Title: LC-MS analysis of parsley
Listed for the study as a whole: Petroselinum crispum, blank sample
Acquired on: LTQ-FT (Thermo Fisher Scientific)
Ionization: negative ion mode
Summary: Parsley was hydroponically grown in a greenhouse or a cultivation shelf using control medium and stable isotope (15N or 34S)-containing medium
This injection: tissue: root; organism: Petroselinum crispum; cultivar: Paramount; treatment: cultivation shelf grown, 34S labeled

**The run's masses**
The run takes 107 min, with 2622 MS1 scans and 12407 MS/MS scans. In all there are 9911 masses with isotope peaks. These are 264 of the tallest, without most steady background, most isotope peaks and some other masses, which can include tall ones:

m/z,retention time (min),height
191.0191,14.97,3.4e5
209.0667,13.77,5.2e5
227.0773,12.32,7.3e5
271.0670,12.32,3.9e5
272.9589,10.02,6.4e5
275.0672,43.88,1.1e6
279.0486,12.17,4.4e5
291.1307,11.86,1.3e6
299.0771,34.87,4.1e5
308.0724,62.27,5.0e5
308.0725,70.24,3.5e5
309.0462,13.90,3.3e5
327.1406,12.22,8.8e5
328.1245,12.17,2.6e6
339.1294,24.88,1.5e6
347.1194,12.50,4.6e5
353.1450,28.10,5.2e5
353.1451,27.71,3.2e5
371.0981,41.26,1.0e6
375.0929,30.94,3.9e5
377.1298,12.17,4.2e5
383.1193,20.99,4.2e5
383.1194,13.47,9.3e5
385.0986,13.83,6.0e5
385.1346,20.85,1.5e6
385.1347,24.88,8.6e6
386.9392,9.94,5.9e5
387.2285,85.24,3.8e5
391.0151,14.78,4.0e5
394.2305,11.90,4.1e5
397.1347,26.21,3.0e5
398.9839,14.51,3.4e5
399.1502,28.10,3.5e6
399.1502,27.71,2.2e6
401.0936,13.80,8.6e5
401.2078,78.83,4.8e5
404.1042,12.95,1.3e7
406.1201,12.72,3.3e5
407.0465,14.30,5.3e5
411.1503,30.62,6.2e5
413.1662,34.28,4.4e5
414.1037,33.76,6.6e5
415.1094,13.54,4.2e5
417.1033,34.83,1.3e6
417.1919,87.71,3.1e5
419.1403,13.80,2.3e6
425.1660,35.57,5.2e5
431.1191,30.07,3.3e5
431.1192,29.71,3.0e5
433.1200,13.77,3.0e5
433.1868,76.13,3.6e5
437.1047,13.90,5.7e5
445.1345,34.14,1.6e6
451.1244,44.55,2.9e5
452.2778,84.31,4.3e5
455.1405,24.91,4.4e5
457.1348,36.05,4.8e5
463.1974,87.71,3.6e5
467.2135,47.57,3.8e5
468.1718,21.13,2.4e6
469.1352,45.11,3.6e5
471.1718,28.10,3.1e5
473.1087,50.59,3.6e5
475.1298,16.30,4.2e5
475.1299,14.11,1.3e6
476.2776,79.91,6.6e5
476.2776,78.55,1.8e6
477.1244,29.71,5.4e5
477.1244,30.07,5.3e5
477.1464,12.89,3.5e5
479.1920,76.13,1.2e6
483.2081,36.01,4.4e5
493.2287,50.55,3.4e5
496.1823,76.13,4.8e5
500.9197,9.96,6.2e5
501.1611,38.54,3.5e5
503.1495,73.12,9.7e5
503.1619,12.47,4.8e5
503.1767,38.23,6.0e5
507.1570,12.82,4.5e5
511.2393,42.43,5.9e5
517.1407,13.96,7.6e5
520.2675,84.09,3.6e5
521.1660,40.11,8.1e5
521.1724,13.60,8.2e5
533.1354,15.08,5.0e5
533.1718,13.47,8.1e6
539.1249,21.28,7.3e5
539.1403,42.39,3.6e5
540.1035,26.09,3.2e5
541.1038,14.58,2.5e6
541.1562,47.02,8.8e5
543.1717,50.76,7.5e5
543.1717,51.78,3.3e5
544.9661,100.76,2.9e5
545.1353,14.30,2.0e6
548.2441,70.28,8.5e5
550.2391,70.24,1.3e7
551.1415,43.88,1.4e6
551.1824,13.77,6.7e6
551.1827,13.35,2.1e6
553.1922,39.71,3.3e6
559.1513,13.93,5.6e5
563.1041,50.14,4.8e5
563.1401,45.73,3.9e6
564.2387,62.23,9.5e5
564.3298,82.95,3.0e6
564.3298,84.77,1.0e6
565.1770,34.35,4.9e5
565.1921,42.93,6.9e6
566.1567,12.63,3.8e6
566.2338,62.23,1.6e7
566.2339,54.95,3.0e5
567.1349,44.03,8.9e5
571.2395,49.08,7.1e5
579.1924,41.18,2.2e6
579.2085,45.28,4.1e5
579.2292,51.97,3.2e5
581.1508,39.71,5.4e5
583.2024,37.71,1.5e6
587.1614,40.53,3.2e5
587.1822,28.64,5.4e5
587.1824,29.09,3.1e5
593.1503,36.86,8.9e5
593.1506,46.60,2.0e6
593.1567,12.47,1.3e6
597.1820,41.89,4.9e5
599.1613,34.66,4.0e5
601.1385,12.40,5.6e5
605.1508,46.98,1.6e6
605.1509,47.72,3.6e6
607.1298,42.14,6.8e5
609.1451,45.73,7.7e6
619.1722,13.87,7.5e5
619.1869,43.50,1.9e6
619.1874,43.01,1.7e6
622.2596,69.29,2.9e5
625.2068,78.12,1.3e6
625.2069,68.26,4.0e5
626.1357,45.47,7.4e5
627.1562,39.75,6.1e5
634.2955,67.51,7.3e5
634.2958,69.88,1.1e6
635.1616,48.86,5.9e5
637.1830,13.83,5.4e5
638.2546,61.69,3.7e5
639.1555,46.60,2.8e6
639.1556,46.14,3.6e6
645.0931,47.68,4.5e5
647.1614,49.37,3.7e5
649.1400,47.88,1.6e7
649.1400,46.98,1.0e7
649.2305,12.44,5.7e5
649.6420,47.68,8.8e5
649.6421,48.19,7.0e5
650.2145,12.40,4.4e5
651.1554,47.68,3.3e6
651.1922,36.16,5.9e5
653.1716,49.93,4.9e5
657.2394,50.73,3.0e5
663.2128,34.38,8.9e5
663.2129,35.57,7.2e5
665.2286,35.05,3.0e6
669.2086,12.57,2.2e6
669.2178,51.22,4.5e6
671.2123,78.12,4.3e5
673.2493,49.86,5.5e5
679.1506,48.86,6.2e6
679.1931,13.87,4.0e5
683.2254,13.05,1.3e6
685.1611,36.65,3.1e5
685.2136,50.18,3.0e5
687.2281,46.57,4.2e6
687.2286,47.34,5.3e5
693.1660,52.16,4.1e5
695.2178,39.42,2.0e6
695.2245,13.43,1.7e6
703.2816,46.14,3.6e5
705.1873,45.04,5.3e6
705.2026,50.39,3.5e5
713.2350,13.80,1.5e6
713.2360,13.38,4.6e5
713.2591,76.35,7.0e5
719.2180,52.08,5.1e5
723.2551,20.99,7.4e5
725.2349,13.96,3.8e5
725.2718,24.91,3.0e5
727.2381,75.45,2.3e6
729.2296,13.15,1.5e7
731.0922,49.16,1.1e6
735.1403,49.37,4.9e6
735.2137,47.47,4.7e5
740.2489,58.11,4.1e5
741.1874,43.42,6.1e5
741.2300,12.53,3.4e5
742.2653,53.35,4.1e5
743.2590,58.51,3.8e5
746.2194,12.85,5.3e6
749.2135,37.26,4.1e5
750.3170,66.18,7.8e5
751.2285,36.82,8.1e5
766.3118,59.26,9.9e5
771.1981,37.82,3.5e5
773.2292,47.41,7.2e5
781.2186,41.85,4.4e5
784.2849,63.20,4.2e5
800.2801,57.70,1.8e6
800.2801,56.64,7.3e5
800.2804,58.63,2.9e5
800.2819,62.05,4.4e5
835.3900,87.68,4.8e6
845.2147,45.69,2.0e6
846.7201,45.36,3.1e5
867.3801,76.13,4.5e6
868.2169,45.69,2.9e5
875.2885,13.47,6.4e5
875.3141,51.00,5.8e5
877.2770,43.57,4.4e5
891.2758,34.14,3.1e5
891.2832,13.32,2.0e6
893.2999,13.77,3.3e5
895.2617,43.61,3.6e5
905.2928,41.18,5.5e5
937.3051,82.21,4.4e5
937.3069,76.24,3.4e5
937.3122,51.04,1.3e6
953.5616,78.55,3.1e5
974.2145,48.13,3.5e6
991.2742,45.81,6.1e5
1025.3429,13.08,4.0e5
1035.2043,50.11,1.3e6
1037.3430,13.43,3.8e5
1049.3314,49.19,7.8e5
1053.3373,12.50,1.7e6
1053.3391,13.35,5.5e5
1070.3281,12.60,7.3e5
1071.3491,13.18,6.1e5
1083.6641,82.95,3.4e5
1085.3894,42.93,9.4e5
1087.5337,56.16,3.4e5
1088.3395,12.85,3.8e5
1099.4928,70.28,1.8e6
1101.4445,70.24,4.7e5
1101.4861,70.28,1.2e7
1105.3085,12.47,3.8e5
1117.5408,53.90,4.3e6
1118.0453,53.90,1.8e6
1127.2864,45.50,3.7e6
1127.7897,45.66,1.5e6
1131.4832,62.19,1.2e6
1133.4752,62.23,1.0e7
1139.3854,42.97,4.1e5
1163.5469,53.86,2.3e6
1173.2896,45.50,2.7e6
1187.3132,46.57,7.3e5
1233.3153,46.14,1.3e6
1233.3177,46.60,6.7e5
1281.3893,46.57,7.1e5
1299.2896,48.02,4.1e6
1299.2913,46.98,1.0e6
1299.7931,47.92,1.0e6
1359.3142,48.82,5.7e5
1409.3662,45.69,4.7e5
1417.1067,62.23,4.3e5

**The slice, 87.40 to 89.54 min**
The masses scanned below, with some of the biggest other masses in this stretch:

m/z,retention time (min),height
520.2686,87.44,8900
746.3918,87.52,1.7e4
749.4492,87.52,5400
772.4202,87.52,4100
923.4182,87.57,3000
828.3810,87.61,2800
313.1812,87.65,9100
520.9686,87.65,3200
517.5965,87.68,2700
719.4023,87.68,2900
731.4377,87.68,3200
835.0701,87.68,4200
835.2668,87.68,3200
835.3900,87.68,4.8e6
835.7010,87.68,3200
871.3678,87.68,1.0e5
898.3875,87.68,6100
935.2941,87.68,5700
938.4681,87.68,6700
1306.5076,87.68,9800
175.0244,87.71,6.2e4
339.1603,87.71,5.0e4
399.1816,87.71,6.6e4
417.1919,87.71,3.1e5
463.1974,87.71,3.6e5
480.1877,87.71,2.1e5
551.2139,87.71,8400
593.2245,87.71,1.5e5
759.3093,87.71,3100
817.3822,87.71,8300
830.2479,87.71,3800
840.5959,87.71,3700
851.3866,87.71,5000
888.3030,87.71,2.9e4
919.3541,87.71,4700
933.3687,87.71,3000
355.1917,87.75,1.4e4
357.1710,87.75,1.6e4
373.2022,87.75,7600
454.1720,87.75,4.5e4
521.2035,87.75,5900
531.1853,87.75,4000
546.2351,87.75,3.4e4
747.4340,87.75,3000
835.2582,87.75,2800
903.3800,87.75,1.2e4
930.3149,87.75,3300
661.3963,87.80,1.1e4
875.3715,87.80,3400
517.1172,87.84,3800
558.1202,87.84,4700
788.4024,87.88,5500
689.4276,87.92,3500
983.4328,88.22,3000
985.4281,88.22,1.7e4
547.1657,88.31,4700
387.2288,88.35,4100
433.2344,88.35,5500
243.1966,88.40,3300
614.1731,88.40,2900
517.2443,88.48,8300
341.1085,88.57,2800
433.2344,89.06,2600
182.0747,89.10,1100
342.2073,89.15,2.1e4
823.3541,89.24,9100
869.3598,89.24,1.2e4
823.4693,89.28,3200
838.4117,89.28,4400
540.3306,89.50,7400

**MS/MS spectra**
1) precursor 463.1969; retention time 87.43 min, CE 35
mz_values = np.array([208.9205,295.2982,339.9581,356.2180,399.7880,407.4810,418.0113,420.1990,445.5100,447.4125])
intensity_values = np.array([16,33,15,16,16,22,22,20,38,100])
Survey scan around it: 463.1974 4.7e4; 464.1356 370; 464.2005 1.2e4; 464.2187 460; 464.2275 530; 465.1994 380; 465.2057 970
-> Tentative composition C24H31O9-. Another ion of the same compound would help confirm this. Much of the strong signal is not assigned to this ion.

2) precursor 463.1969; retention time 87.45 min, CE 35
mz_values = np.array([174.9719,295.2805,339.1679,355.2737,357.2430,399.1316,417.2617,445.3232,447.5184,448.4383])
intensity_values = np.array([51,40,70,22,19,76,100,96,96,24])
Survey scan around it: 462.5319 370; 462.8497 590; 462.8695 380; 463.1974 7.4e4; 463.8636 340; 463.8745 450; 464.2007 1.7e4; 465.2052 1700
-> Tentative composition C24H31O9-. Another ion of the same compound would help confirm this. Much of the strong signal is not assigned to this ion.

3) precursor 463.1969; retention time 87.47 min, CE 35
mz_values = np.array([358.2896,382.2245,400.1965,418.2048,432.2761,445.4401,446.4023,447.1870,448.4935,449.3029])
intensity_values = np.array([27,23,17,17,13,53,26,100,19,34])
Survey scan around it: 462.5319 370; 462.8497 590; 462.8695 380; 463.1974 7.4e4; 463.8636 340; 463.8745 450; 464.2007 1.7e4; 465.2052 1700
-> Tentative composition C24H31O9-. Another ion of the same compound would help confirm this. Much of the strong signal is not assigned to this ion.

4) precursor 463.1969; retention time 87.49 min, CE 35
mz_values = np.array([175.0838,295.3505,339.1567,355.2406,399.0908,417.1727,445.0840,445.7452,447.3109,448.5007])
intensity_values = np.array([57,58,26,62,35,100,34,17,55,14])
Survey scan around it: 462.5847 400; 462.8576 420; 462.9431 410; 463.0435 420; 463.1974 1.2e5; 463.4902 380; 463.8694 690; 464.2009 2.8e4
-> Tentative composition C24H31O9-. Another ion of the same compound would help confirm this. Much of the strong signal is not assigned to this ion.

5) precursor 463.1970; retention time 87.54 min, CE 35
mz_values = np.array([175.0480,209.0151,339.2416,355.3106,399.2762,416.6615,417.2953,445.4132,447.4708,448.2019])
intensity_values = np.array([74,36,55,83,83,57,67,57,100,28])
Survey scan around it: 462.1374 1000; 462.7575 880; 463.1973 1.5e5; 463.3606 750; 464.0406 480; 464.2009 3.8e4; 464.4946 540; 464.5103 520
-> Tentative composition C24H31O9-. Another ion of the same compound would help confirm this. Much of the strong signal is not assigned to this ion.

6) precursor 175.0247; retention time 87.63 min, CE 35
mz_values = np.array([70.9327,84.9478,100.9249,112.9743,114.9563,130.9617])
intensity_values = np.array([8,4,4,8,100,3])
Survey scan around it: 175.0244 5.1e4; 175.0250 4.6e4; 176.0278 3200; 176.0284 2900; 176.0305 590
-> Tentative composition C6H7O6-. A better scan would help confirm this. Much of the strong signal is not assigned to this ion. The spectrum may be mixed.

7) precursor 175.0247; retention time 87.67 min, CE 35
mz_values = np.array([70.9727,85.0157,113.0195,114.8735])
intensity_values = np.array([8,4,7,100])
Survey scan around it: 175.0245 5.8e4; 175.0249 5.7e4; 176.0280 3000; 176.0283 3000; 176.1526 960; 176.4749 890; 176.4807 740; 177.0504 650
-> Tentative composition C6H7O6-. A better scan would help confirm this. Much of the strong signal is not assigned to this ion. The spectrum may be mixed.

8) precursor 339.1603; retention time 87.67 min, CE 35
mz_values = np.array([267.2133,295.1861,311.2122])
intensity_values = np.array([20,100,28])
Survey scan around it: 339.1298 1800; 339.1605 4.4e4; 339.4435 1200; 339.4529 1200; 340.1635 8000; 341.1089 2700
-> Tentative composition C21H23O4-. Another ion of the same compound would help confirm this. Much of the strong signal is not assigned to this ion.

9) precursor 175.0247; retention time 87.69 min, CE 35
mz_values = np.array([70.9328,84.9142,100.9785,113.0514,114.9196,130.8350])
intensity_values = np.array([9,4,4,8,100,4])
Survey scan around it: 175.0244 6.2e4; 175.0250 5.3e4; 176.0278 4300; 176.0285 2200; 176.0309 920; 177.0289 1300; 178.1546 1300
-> Tentative composition C6H7O6-. A better scan would help confirm this. Much of the strong signal is not assigned to this ion.

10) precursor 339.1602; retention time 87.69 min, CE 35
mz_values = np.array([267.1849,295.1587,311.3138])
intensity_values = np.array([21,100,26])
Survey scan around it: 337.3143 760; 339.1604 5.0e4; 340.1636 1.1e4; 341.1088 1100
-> Tentative composition C21H23O4-. Another ion of the same compound would help confirm this. Much of the strong signal is not assigned to this ion.

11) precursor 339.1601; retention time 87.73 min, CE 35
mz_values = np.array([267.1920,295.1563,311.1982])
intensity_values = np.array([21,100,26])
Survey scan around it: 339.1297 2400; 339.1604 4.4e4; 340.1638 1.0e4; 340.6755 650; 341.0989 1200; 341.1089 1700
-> Tentative composition C21H23O4-. Another ion of the same compound would help confirm this. Much of the strong signal is not assigned to this ion.

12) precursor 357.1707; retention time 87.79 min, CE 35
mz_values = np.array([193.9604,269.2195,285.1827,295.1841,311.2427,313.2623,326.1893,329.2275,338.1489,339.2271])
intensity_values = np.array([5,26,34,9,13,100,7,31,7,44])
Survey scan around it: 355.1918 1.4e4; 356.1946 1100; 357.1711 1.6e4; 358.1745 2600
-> Tentative composition C21H25O5-. A better scan would help confirm this. Much of the strong signal is not assigned to this ion.

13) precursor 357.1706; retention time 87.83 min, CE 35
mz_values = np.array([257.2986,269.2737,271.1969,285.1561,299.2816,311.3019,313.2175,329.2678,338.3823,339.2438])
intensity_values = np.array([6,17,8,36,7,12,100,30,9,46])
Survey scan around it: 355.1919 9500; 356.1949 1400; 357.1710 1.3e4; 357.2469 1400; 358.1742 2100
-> Tentative composition C21H25O5-. A better scan would help confirm this. Much of the strong signal is not assigned to this ion.

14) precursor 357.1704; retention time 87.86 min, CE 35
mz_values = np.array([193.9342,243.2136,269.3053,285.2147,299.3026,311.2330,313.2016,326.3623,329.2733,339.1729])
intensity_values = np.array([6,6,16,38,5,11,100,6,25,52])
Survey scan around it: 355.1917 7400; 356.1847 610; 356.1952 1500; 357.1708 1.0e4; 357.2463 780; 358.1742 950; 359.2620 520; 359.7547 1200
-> Tentative composition C21H25O5-. A better scan would help confirm this. Much of the strong signal is not assigned to this ion.

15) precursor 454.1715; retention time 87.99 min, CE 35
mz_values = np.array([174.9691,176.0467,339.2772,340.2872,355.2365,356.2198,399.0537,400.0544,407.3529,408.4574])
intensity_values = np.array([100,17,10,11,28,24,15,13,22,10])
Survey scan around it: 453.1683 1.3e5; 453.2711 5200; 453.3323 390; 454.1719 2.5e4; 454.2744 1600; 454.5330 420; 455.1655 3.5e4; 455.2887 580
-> Candidate ion formulas, none certain: C17H34N3O5P2S- 0.19. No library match.

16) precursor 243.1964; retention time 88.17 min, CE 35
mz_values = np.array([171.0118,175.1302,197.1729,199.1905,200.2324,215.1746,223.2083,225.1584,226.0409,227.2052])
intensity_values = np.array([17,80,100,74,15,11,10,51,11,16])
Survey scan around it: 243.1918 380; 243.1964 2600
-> Tentative composition C14H27O3-. Much of the strong signal is not assigned to this ion.

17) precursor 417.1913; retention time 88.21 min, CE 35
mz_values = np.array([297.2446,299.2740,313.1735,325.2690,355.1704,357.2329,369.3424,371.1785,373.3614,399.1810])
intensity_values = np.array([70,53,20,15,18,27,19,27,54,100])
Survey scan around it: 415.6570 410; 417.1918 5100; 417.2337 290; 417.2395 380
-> This mass peaks at the same time as that of scan 1, and the two masses fit one molecule, C23H30O7, as [M+HCOO]- there and [M-H]- here. That would make the ion C23H29O7-.

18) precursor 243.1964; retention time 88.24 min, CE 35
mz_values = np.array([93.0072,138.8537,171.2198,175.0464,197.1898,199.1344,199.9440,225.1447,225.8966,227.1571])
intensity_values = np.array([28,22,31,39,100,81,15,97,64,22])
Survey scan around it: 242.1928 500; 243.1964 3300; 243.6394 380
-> The ion is C14H27O3-. Much of the strong signal is not assigned to this ion.

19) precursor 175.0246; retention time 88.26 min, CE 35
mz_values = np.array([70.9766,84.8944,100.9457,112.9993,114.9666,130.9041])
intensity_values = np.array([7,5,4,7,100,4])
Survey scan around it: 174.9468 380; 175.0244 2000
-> Reads as inorganic or metal-containing ion.

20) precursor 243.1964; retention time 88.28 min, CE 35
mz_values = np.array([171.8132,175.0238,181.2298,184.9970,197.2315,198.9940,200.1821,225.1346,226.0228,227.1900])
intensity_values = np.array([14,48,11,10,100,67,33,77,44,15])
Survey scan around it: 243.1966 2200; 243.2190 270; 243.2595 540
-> Tentative composition C14H27O3-. Much of the strong signal is not assigned to this ion.

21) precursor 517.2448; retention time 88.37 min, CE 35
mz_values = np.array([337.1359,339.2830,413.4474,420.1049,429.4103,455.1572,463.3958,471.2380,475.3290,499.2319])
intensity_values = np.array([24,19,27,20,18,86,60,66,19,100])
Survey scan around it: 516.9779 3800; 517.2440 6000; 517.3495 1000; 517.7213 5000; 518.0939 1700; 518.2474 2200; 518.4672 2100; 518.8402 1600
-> Neutral losses: CH2O2 to 471.2380. Fragments: 499.2319 C28H35O8-, 471.2380 C27H35O7-. Tentative composition C28H37O9-. Much of the strong signal is not assigned to this ion. The spectrum may be mixed.

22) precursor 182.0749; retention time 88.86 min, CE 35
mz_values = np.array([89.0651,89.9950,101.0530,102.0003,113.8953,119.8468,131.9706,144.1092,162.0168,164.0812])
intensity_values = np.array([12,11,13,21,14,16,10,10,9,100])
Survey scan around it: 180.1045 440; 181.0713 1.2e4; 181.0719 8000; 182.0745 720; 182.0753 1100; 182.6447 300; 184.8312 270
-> Tentative composition C6H13O6-. What was isolated is the M+1 isotope of that ion.

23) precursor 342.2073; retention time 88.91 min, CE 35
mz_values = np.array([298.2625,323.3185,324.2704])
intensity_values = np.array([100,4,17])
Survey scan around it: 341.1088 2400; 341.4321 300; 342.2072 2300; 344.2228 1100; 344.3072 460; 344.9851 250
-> Tentative composition C21H28NO3-. A better scan would help confirm this. Much of the strong signal is not assigned to this ion.

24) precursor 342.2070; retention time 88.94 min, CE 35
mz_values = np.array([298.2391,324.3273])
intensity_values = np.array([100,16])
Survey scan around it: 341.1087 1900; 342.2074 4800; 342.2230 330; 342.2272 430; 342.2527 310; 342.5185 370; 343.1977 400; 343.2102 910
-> Tentative composition C21H28NO3-. A better scan would help confirm this. Much of the strong signal is not assigned to this ion.

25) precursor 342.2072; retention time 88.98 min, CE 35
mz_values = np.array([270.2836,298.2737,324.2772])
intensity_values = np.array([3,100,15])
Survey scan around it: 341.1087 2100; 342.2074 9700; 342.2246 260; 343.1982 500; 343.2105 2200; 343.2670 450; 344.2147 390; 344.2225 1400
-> Tentative composition C21H28NO3-. A better scan would help confirm this. Much of the strong signal is not assigned to this ion.

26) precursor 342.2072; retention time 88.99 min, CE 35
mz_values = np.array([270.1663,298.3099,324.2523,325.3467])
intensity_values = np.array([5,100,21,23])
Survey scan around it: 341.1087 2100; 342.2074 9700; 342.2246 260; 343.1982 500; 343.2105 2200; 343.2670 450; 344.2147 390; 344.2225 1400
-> Tentative composition C21H28NO3-. A better scan would help confirm this. Much of the strong signal is not assigned to this ion.

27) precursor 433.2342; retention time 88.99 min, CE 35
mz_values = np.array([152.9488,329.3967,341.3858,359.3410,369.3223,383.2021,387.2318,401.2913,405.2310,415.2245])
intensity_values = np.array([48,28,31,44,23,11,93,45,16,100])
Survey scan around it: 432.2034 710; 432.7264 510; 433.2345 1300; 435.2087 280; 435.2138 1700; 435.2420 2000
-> Neutral losses: H2O to 415.2245. No confident formula. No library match.

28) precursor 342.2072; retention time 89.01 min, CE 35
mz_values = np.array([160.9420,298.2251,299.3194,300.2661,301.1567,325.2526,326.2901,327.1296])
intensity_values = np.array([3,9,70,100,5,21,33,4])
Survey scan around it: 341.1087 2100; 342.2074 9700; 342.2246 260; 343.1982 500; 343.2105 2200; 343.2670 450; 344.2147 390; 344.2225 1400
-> Tentative composition C21H28NO3-. A better scan would help confirm this. Much of the strong signal is not assigned to this ion.

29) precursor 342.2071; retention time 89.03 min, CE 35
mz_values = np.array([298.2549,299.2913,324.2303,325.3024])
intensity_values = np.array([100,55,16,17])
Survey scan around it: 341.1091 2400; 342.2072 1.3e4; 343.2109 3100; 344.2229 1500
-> Tentative composition C21H28NO3-. A better scan would help confirm this. Much of the strong signal is not assigned to this ion.

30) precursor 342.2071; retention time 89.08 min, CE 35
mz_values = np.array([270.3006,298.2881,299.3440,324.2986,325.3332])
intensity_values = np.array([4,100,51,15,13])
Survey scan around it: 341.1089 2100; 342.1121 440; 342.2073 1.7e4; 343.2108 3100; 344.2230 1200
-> Tentative composition C21H28NO3-. A better scan would help confirm this. Much of the strong signal is not assigned to this ion.

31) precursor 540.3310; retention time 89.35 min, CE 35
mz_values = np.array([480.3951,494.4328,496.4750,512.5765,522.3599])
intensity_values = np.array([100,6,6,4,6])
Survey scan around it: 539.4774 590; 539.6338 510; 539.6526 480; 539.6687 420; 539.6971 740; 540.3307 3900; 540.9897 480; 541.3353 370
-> Tentative composition C25H51NO9P-. A better scan would help confirm this. Much of the strong signal is not assigned to this ion.

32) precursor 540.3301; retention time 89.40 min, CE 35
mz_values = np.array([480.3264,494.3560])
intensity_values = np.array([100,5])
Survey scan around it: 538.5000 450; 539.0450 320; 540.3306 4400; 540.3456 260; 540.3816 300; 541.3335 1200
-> Tentative composition C25H51NO9P-. A better scan would help confirm this.

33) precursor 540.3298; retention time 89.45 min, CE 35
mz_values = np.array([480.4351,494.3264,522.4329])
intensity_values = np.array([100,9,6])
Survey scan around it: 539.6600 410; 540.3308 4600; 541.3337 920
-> Tentative composition C25H51NO9P-. Much of the strong signal is not assigned to this ion.

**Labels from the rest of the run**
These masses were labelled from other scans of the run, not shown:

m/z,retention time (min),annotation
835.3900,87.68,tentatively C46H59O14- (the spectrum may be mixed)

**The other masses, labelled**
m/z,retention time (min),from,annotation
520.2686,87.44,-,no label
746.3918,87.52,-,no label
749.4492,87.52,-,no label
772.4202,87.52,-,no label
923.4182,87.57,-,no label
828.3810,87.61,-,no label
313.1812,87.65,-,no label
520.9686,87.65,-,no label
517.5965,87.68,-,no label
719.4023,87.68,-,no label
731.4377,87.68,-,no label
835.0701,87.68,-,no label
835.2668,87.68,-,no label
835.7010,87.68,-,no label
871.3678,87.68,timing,probably [M+Cl]- of the molecule that gives 835.3900 (tentatively C46H60O14)
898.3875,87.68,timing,probably [M+NO3]- of the molecule that gives 835.3900 (tentatively C46H60O14)
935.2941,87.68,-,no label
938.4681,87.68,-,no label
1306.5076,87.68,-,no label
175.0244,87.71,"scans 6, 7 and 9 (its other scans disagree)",tentatively C6H7O6- (the spectrum may be mixed)
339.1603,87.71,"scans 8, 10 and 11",tentatively C21H23O4- (the spectrum may be mixed)
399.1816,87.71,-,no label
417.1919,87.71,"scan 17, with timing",probably [M-H]- of the molecule that gives 463.1974 (tentatively C23H30O7)
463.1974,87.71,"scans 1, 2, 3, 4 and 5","tentatively C24H31O9- (the spectrum may be mixed), which with 417.1919, 480.1877 and 531.1853 fits [M+HCOO]- of C23H30O7"
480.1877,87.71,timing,probably [M+NO3]- of the molecule that gives 463.1974 (tentatively C23H30O7)
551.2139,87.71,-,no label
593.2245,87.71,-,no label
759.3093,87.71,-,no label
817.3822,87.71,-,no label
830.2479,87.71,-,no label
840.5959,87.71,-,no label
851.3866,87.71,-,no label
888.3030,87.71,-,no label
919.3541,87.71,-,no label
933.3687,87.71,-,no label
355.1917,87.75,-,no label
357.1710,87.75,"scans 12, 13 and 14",tentatively C21H25O5- (the spectrum may be mixed)
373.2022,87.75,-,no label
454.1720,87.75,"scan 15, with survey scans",probably an isotope peak of 453.1685
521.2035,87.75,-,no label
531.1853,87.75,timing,probably [M+HCOO+HCOONa]- of the molecule that gives 463.1974 (tentatively C23H30O7)
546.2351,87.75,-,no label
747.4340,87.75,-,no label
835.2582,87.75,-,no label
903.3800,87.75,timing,probably [M-H+HCOONa]- of the molecule that gives 835.3900 (tentatively C46H60O14)
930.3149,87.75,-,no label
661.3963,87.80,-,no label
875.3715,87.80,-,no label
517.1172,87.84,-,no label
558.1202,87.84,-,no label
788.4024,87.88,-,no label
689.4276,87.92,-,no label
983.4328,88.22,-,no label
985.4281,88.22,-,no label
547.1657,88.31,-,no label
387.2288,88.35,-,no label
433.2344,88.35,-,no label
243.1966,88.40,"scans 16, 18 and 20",tentatively C14H27O3- (the spectrum may be mixed)
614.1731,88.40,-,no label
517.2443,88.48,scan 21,tentatively C28H37O9- (the spectrum may be mixed)
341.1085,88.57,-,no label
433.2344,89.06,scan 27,no label
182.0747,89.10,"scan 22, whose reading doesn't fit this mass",no label
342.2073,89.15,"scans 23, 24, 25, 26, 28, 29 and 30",tentatively C21H28NO3- (the spectrum may be mixed)
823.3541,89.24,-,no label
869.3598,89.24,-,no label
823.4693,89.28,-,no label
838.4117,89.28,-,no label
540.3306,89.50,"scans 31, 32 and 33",tentatively C25H51NO9P- (the spectrum may be mixed)

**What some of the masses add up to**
- At 87.68 min, 4 masses probably come from one molecule, C46H60O14: 835.3900 [M-H]-, 871.3678 [M+Cl]-, 898.3875 [M+NO3]- and 903.3800 [M-H+HCOONa]-.
- At 87.71 min, 4 masses probably come from one molecule, C23H30O7: 463.1974 [M+HCOO]-, 417.1919 [M-H]-, 480.1877 [M+NO3]- and 531.1853 [M+HCOO+HCOONa]-.